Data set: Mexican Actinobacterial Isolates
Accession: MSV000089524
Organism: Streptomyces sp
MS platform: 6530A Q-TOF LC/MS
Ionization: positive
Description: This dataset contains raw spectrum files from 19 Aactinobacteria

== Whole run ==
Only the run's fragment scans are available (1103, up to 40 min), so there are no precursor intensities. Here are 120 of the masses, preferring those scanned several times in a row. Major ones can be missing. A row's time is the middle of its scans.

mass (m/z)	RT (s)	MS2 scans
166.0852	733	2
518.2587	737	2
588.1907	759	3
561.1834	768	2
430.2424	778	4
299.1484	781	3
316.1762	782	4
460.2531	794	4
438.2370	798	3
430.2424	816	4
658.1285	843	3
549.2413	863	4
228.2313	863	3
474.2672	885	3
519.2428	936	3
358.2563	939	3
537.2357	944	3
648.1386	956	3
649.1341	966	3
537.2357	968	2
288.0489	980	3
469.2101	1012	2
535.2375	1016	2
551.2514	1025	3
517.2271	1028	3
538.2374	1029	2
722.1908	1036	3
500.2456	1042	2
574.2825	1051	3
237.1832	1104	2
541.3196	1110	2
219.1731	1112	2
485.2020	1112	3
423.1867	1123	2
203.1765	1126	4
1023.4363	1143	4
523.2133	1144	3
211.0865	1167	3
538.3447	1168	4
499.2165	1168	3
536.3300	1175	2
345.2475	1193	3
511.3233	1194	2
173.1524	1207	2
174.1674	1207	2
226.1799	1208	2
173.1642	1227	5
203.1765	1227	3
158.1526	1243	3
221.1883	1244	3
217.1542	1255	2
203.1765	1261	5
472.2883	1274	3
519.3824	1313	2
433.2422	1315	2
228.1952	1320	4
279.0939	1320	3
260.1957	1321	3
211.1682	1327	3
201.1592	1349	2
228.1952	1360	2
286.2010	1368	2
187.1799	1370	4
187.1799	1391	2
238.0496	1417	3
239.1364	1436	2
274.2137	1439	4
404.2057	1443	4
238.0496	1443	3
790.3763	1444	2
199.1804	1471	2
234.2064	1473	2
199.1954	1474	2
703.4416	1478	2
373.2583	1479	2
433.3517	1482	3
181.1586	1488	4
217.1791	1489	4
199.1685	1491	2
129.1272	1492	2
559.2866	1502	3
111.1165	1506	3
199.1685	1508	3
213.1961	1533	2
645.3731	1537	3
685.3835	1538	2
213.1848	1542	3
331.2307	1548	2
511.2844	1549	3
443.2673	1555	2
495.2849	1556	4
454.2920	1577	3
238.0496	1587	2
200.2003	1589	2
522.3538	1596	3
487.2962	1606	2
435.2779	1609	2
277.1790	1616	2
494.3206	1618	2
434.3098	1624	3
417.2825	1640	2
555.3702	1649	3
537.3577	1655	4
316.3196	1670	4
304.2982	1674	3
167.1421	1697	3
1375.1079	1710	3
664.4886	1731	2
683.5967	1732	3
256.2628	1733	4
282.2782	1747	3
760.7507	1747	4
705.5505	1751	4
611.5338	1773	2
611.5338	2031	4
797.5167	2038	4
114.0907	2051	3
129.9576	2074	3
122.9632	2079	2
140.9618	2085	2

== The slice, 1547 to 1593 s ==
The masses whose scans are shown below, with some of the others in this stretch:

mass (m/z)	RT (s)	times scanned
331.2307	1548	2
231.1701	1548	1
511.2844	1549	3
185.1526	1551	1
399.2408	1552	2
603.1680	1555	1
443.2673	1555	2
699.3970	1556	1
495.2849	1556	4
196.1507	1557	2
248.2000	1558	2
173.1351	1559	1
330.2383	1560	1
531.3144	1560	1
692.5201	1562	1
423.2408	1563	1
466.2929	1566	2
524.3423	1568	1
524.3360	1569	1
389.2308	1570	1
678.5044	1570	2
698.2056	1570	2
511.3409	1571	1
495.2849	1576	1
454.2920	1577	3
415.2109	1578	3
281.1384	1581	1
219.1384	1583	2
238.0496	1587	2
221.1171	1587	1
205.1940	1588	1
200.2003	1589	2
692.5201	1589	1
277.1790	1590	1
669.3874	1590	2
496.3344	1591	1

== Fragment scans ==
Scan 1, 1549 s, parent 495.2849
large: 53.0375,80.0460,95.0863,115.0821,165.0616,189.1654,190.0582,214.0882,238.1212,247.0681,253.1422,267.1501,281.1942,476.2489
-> Small ions: 95.0863 C7H11+.

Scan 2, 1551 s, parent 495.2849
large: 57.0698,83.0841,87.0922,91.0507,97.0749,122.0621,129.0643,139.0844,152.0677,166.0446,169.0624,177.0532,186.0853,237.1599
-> Small ions: 87.0922 C4H11N2+, 83.0841 C6H11+, 57.0698 C4H9+.

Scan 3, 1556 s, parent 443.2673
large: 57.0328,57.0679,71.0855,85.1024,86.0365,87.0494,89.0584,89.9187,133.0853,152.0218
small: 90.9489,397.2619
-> Small ions: 89.0584 C4H9O2+, 85.1024 C6H13+, 71.0855 C5H11+, 57.0679 C4H9+, 57.0328 C3H5O+. Commonly read as 89.0584 (polyethylene glycol unit), though other structures fit.

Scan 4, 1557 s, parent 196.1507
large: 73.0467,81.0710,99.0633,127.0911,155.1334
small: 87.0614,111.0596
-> Reads as siloxane background ion. (p = 0.95)

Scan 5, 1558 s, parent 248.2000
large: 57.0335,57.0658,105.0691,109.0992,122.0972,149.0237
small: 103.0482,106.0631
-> Tentatively N-(2-phenylethyl)octanamide, CCCCCCCC(=O)NCCc1ccccc1 (C16H25NO, [M+H]+). (p = 0.53). Class: Fatty Acyls.
Peak formulas, by exact mass: 57.0335 C3H5O+ | 105.0691 C8H9+ | 106.0631 C7H8N+ | 109.0992 C8H13+ | 122.0972 C8H12N+
Possible structures for C16H25NO [M+H]+ (probability): 0.53 N-(2-phenylethyl)octanamide, CCCCCCCC(=O)NCCc1ccccc1 | 0.47 not listed

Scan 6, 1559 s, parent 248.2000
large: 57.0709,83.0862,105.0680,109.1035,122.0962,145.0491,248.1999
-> Tentatively N-(2-phenylethyl)octanamide, CCCCCCCC(=O)NCCc1ccccc1 (C16H25NO, [M+H]+). (p = 0.55). Class: Fatty Acyls.
Peak formulas, by exact mass: 57.0709 C4H9+ | 83.0862 C6H11+ | 105.0680 C8H9+ | 122.0962 C8H12N+ | 248.1999 C16H26NO+ (precursor)
Possible structures for C16H25NO [M+H]+ (probability): 0.55 N-(2-phenylethyl)octanamide, CCCCCCCC(=O)NCCc1ccccc1 | 0.45 not listed

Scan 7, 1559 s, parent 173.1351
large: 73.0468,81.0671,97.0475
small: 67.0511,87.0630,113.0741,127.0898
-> Reads as siloxane background ion. (p = 0.95)

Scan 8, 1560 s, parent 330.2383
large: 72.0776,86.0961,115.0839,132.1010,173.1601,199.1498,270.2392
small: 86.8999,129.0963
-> Small ions: 86.0961 C5H12N+. Commonly read as 86.0961 (leucine or isoleucine immonium), though other structures fit. Tentative formulas, best first: C16H32N3O4+, score 0.13.

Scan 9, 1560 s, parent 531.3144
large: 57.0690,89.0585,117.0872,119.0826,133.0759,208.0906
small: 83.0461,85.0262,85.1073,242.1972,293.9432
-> Small ions: 89.0585 C4H9O2+, 57.0690 C4H9+. Commonly read as 89.0585 (polyethylene glycol unit), though other structures fit.

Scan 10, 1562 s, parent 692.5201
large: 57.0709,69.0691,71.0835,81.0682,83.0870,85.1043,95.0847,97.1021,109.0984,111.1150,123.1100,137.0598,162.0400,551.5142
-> Tentative composition C37H75NO8P+. A better scan would help confirm this. (p = 0.87).
Peak formulas, by exact mass: 57.0709 C4H9+ | 69.0691 C5H9+ | 71.0835 C5H11+ | 81.0682 C6H9+ | 83.0870 C6H11+ | 95.0847 C7H11+ | 97.1021 C7H13+ | 111.1150 C8H15+ | 137.0598 C8H9O2+ | 162.0400 C5H8NO5+

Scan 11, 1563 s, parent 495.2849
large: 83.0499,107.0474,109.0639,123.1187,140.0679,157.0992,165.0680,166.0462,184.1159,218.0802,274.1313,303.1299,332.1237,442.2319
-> Not annotated.

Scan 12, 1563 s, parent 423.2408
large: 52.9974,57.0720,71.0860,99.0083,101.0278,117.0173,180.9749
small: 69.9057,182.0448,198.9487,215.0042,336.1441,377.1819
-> Tentatively Docusate, CCCCC(CC)COC(=O)CC(C(=O)OCC(CC)CCCC)S(=O)(=O)O or a related isomer (C20H38O7S, [M+H]+). (p = 0.59). Class: Fatty Acyls. A better scan would help confirm this.
Peak formulas, by exact mass: 71.0860 C5H11+ | 99.0083 C4H3O3+ | 117.0173 C4H5O4+
Possible structures for C20H38O7S [M+H]+ (probability): 0.41 Docusate, CCCCC(CC)COC(=O)CC(C(=O)OCC(CC)CCCC)S(=O)(=O)O | 0.08 1,4-dioctoxy-1,4-dioxobutane-2-sulfonic acid, CCCCCCCCOC(=O)CC(C(=O)OCCCCCCCC)S(=O)(=O)O | 0.05 3,4-bis(2-ethylhexoxy)-1,4-dioxobutane-1-sulfonic acid, CCCCC(CC)COC(=O)C(CC(=O)S(=O)(=O)O)OCC(CC)CCCC | 0.03 1,4-di(octan-3-yloxy)-1,4-dioxobutane-2-sulfonic acid, CCCCCC(CC)OC(=O)CC(C(=O)OC(CC)CCCCC)S(=O)(=O)O | 0.03 1,4-bis(6-methylheptoxy)-1,4-dioxobutane-2-sulfonic acid, CC(C)CCCCCOC(=O)CC(C(=O)OCCCCCC(C)C)S(=O)(=O)O | 0.40 not listed

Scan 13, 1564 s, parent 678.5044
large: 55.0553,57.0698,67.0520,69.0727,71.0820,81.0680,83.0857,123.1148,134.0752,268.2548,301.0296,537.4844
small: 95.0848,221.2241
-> The ion is C36H73NO8P+. (p = 1.00). Class: Glycerophospholipids.
Peak formulas, by exact mass: 55.0553 C4H7+ | 57.0698 C4H9+ | 81.0680 C6H9+ | 83.0857 C6H11+ | 95.0848 C7H11+ | 123.1148 C9H15+ | 221.2241 C16H29+ | 537.4844 C34H65O4+

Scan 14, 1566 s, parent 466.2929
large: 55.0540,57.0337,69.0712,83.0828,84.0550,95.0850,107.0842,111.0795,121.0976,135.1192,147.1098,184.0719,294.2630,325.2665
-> Tentative composition C22H45NO7P+. (p = 0.79). Class: Glycerophospholipids.
Peak formulas, by exact mass: 55.0540 C4H7+ | 57.0337 C3H5O+ | 69.0712 C5H9+ | 95.0850 C7H11+ | 107.0842 C8H11+ | 111.0795 C7H11O+ | 184.0719 C5H15NO4P+

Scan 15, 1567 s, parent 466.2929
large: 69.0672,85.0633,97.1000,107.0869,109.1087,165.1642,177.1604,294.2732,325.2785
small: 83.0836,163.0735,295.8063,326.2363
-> The ion is C22H45NO7P+. Some main peaks are unassigned, so the spectrum may be mixed.

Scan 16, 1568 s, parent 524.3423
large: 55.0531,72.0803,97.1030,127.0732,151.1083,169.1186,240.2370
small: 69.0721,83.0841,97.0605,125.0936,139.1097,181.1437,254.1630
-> Small ions: 83.0841 C6H11+, 72.0803 C4H10N+, 55.0531 C4H7+.

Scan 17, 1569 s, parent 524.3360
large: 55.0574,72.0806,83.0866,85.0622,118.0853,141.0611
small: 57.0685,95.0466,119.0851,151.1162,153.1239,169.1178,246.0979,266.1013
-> Small ions: 118.0853 C5H12NO2+, 83.0866 C6H11+, 72.0806 C4H10N+.

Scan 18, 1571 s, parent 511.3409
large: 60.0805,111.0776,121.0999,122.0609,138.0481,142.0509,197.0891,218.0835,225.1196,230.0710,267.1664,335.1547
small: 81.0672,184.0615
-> Small ions: 60.0805 C3H10N+.

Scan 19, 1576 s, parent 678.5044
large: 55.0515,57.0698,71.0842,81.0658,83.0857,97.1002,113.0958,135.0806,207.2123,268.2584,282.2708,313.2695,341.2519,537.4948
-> Tentative composition C36H73NO8P+. (p = 0.85). Class: Glycerophospholipids.
Peak formulas, by exact mass: 57.0698 C4H9+ | 71.0842 C5H11+ | 83.0857 C6H11+ | 97.1002 C7H13+ | 113.0958 C7H13O+ | 135.0806 C9H11O+ | 207.2123 C15H27+ | 313.2695 C19H37O3+

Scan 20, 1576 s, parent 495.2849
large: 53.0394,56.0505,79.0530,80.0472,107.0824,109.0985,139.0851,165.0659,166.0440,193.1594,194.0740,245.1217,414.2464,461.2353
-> Small ions: 56.0505 C3H6N+, 53.0394 C4H5+.

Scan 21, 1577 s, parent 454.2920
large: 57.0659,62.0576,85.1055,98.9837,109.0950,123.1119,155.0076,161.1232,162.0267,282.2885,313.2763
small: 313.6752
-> Fragments are those of a lysophosphatidylethanolamine. Mass fits LPE 16:0, C21H44NO7P, as [M+H]+.
Peak formulas, by exact mass: 98.9837 H4O4P+ | 313.2763 C19H37O3+

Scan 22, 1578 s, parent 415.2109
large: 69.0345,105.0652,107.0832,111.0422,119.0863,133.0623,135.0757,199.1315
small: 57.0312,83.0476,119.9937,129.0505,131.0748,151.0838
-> Tentatively Dimethyldibenzylidene sorbitol, Cc1ccc(C2OC3COC(c4ccc(C)c(C)c4)OC3C(C(O)CO)O2)cc1C (C24H30O6, [M+H]+). (p = 0.56).
Peak formulas, by exact mass: 69.0345 C4H5O+ | 83.0476 C5H7O+ | 111.0422 C6H7O2+ | 119.0863 C9H11+ | 199.1315 C11H19O3+
Possible structures for C24H30O6 [M+H]+ (probability): 0.56 Dimethyldibenzylidene sorbitol, Cc1ccc(C2OC3COC(c4ccc(C)c(C)c4)OC3C(C(O)CO)O2)cc1C | 0.44 not listed

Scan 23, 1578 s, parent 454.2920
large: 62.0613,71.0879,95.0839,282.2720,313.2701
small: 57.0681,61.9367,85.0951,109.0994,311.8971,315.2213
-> [M+H]+ of LPE 16:0, C21H44NO7P (rule-based lipid annotation).
Peak formulas, by exact mass: 57.0681 C4H9+ | 62.0613 C2H8NO+ | 95.0839 C7H11+ | 109.0994 C8H13+ | 313.2701 C19H37O3+

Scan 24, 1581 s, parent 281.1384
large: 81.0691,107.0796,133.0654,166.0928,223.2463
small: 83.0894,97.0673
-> Tentative composition C15H21O5+. A better scan would help confirm this. (p = 0.78).
Peak formulas, by exact mass: 81.0691 C6H9+ | 133.0654 C9H9O+

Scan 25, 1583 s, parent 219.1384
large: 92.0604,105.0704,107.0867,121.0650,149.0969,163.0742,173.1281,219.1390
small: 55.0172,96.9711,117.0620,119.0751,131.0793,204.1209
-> The ion is C14H19O2+. (p = 0.97).
Peak formulas, by exact mass: 55.0172 C3H3O+ | 105.0704 C8H9+ | 107.0867 C8H11+ | 121.0650 C8H9O+ | 149.0969 C10H13O+ | 163.0742 C10H11O2+ | 219.1390 C14H19O2+ (precursor)

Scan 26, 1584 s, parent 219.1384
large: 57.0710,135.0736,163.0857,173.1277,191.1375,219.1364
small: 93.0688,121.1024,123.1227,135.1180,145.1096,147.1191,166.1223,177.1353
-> The ion is C14H19O2+. A better scan would help confirm this.

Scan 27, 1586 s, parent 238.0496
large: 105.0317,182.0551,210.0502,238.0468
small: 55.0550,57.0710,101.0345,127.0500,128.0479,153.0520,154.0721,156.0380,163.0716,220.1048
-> Small ions: 57.0710 C4H9+, 55.0550 C4H7+.

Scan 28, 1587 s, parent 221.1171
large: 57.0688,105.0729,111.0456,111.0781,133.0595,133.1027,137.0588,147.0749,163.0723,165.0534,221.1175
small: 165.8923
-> Tentative composition C13H17O3+. (p = 0.51).
Peak formulas, by exact mass: 57.0688 C4H9+ | 111.0456 C6H7O2+ | 133.1027 C10H13+ | 137.0588 C8H9O2+ | 165.0534 C9H9O3+ | 221.1175 C13H17O3+ (precursor)

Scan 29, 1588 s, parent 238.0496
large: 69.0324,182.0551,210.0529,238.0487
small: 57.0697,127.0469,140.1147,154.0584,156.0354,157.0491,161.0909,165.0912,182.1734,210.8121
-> Precursor loses CO to 210.0529. Small ions: 57.0697 C4H9+.

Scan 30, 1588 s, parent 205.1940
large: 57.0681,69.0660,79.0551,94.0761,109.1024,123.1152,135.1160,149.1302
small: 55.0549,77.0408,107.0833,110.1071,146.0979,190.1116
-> The ion is C15H25+. (p = 1.00).
Peak formulas, by exact mass: 57.0681 C4H9+ | 79.0551 C6H7+ | 109.1024 C8H13+ | 123.1152 C9H15+ | 135.1160 C10H15+

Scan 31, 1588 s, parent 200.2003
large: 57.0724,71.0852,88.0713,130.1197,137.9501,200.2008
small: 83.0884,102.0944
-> The ion is C12H26NO+.

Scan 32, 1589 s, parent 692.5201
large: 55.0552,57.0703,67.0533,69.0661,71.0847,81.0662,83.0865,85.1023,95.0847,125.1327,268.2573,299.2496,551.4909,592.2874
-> The ion is C37H75NO8P+. (p = 1.00). Class: Glycerophospholipids.
Peak formulas, by exact mass: 55.0552 C4H7+ | 57.0703 C4H9+ | 67.0533 C5H7+ | 71.0847 C5H11+ | 83.0865 C6H11+ | 85.1023 C6H13+ | 95.0847 C7H11+ | 125.1327 C9H17+

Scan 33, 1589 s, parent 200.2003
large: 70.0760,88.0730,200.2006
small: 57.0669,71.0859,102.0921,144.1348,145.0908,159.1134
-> Tentative composition C12H26NO+.

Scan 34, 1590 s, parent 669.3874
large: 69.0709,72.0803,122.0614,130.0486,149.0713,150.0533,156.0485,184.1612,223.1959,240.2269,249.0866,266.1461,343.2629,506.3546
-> Small ions: 72.0803 C4H10N+, 69.0709 C5H9+.

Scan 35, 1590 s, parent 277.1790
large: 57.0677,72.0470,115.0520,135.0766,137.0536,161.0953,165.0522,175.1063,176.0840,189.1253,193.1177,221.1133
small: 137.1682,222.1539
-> The ion is C17H25O3+. This ion alone may not settle the call. Some main peaks are unassigned, so the spectrum may be mixed.

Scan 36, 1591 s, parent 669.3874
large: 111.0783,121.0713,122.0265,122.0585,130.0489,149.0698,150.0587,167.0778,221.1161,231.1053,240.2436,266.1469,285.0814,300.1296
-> Unknown.

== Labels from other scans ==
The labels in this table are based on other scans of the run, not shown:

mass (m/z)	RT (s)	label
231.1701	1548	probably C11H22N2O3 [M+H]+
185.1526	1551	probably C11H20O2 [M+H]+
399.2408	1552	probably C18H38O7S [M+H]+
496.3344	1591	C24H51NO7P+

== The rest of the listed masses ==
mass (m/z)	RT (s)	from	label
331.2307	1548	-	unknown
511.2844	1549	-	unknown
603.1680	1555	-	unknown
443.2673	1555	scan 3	unknown
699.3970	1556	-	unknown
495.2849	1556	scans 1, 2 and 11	unknown
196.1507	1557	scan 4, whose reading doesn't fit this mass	unknown
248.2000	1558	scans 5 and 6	tentatively N-(2-phenylethyl)octanamide, C16H25NO [M+H]+
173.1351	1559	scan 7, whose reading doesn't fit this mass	unknown
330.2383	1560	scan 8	unknown
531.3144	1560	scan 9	unknown
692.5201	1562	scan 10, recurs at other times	tentatively C37H75NO8P+ (perhaps background, or a peak's tail)
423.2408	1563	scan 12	tentatively Docusate or an isomer, C20H38O7S [M+H]+, usually a lab contaminant
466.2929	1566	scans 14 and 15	tentatively C22H45NO7P+
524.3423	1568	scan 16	unknown
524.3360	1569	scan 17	unknown
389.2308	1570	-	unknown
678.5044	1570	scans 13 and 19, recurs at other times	C36H73NO8P+ (perhaps background, or a peak's tail)
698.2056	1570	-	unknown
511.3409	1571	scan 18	unknown
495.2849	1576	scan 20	unknown
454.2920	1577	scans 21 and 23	LPE 16:0, C21H44NO7P [M+H]+
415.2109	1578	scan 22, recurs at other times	tentatively Dimethyldibenzylidene sorbitol, C24H30O6 [M+H]+ (perhaps background, or a peak's tail)
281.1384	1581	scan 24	tentatively C15H21O5+
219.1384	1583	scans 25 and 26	C14H19O2+
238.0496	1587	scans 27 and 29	unknown
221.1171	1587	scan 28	tentatively C13H17O3+
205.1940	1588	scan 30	C15H25+
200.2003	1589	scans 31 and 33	probably C12H26NO+
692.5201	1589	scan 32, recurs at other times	C37H75NO8P+ (perhaps background, or a peak's tail)
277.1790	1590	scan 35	probably C17H25O3+ (the spectrum may be mixed)
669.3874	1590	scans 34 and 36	unknown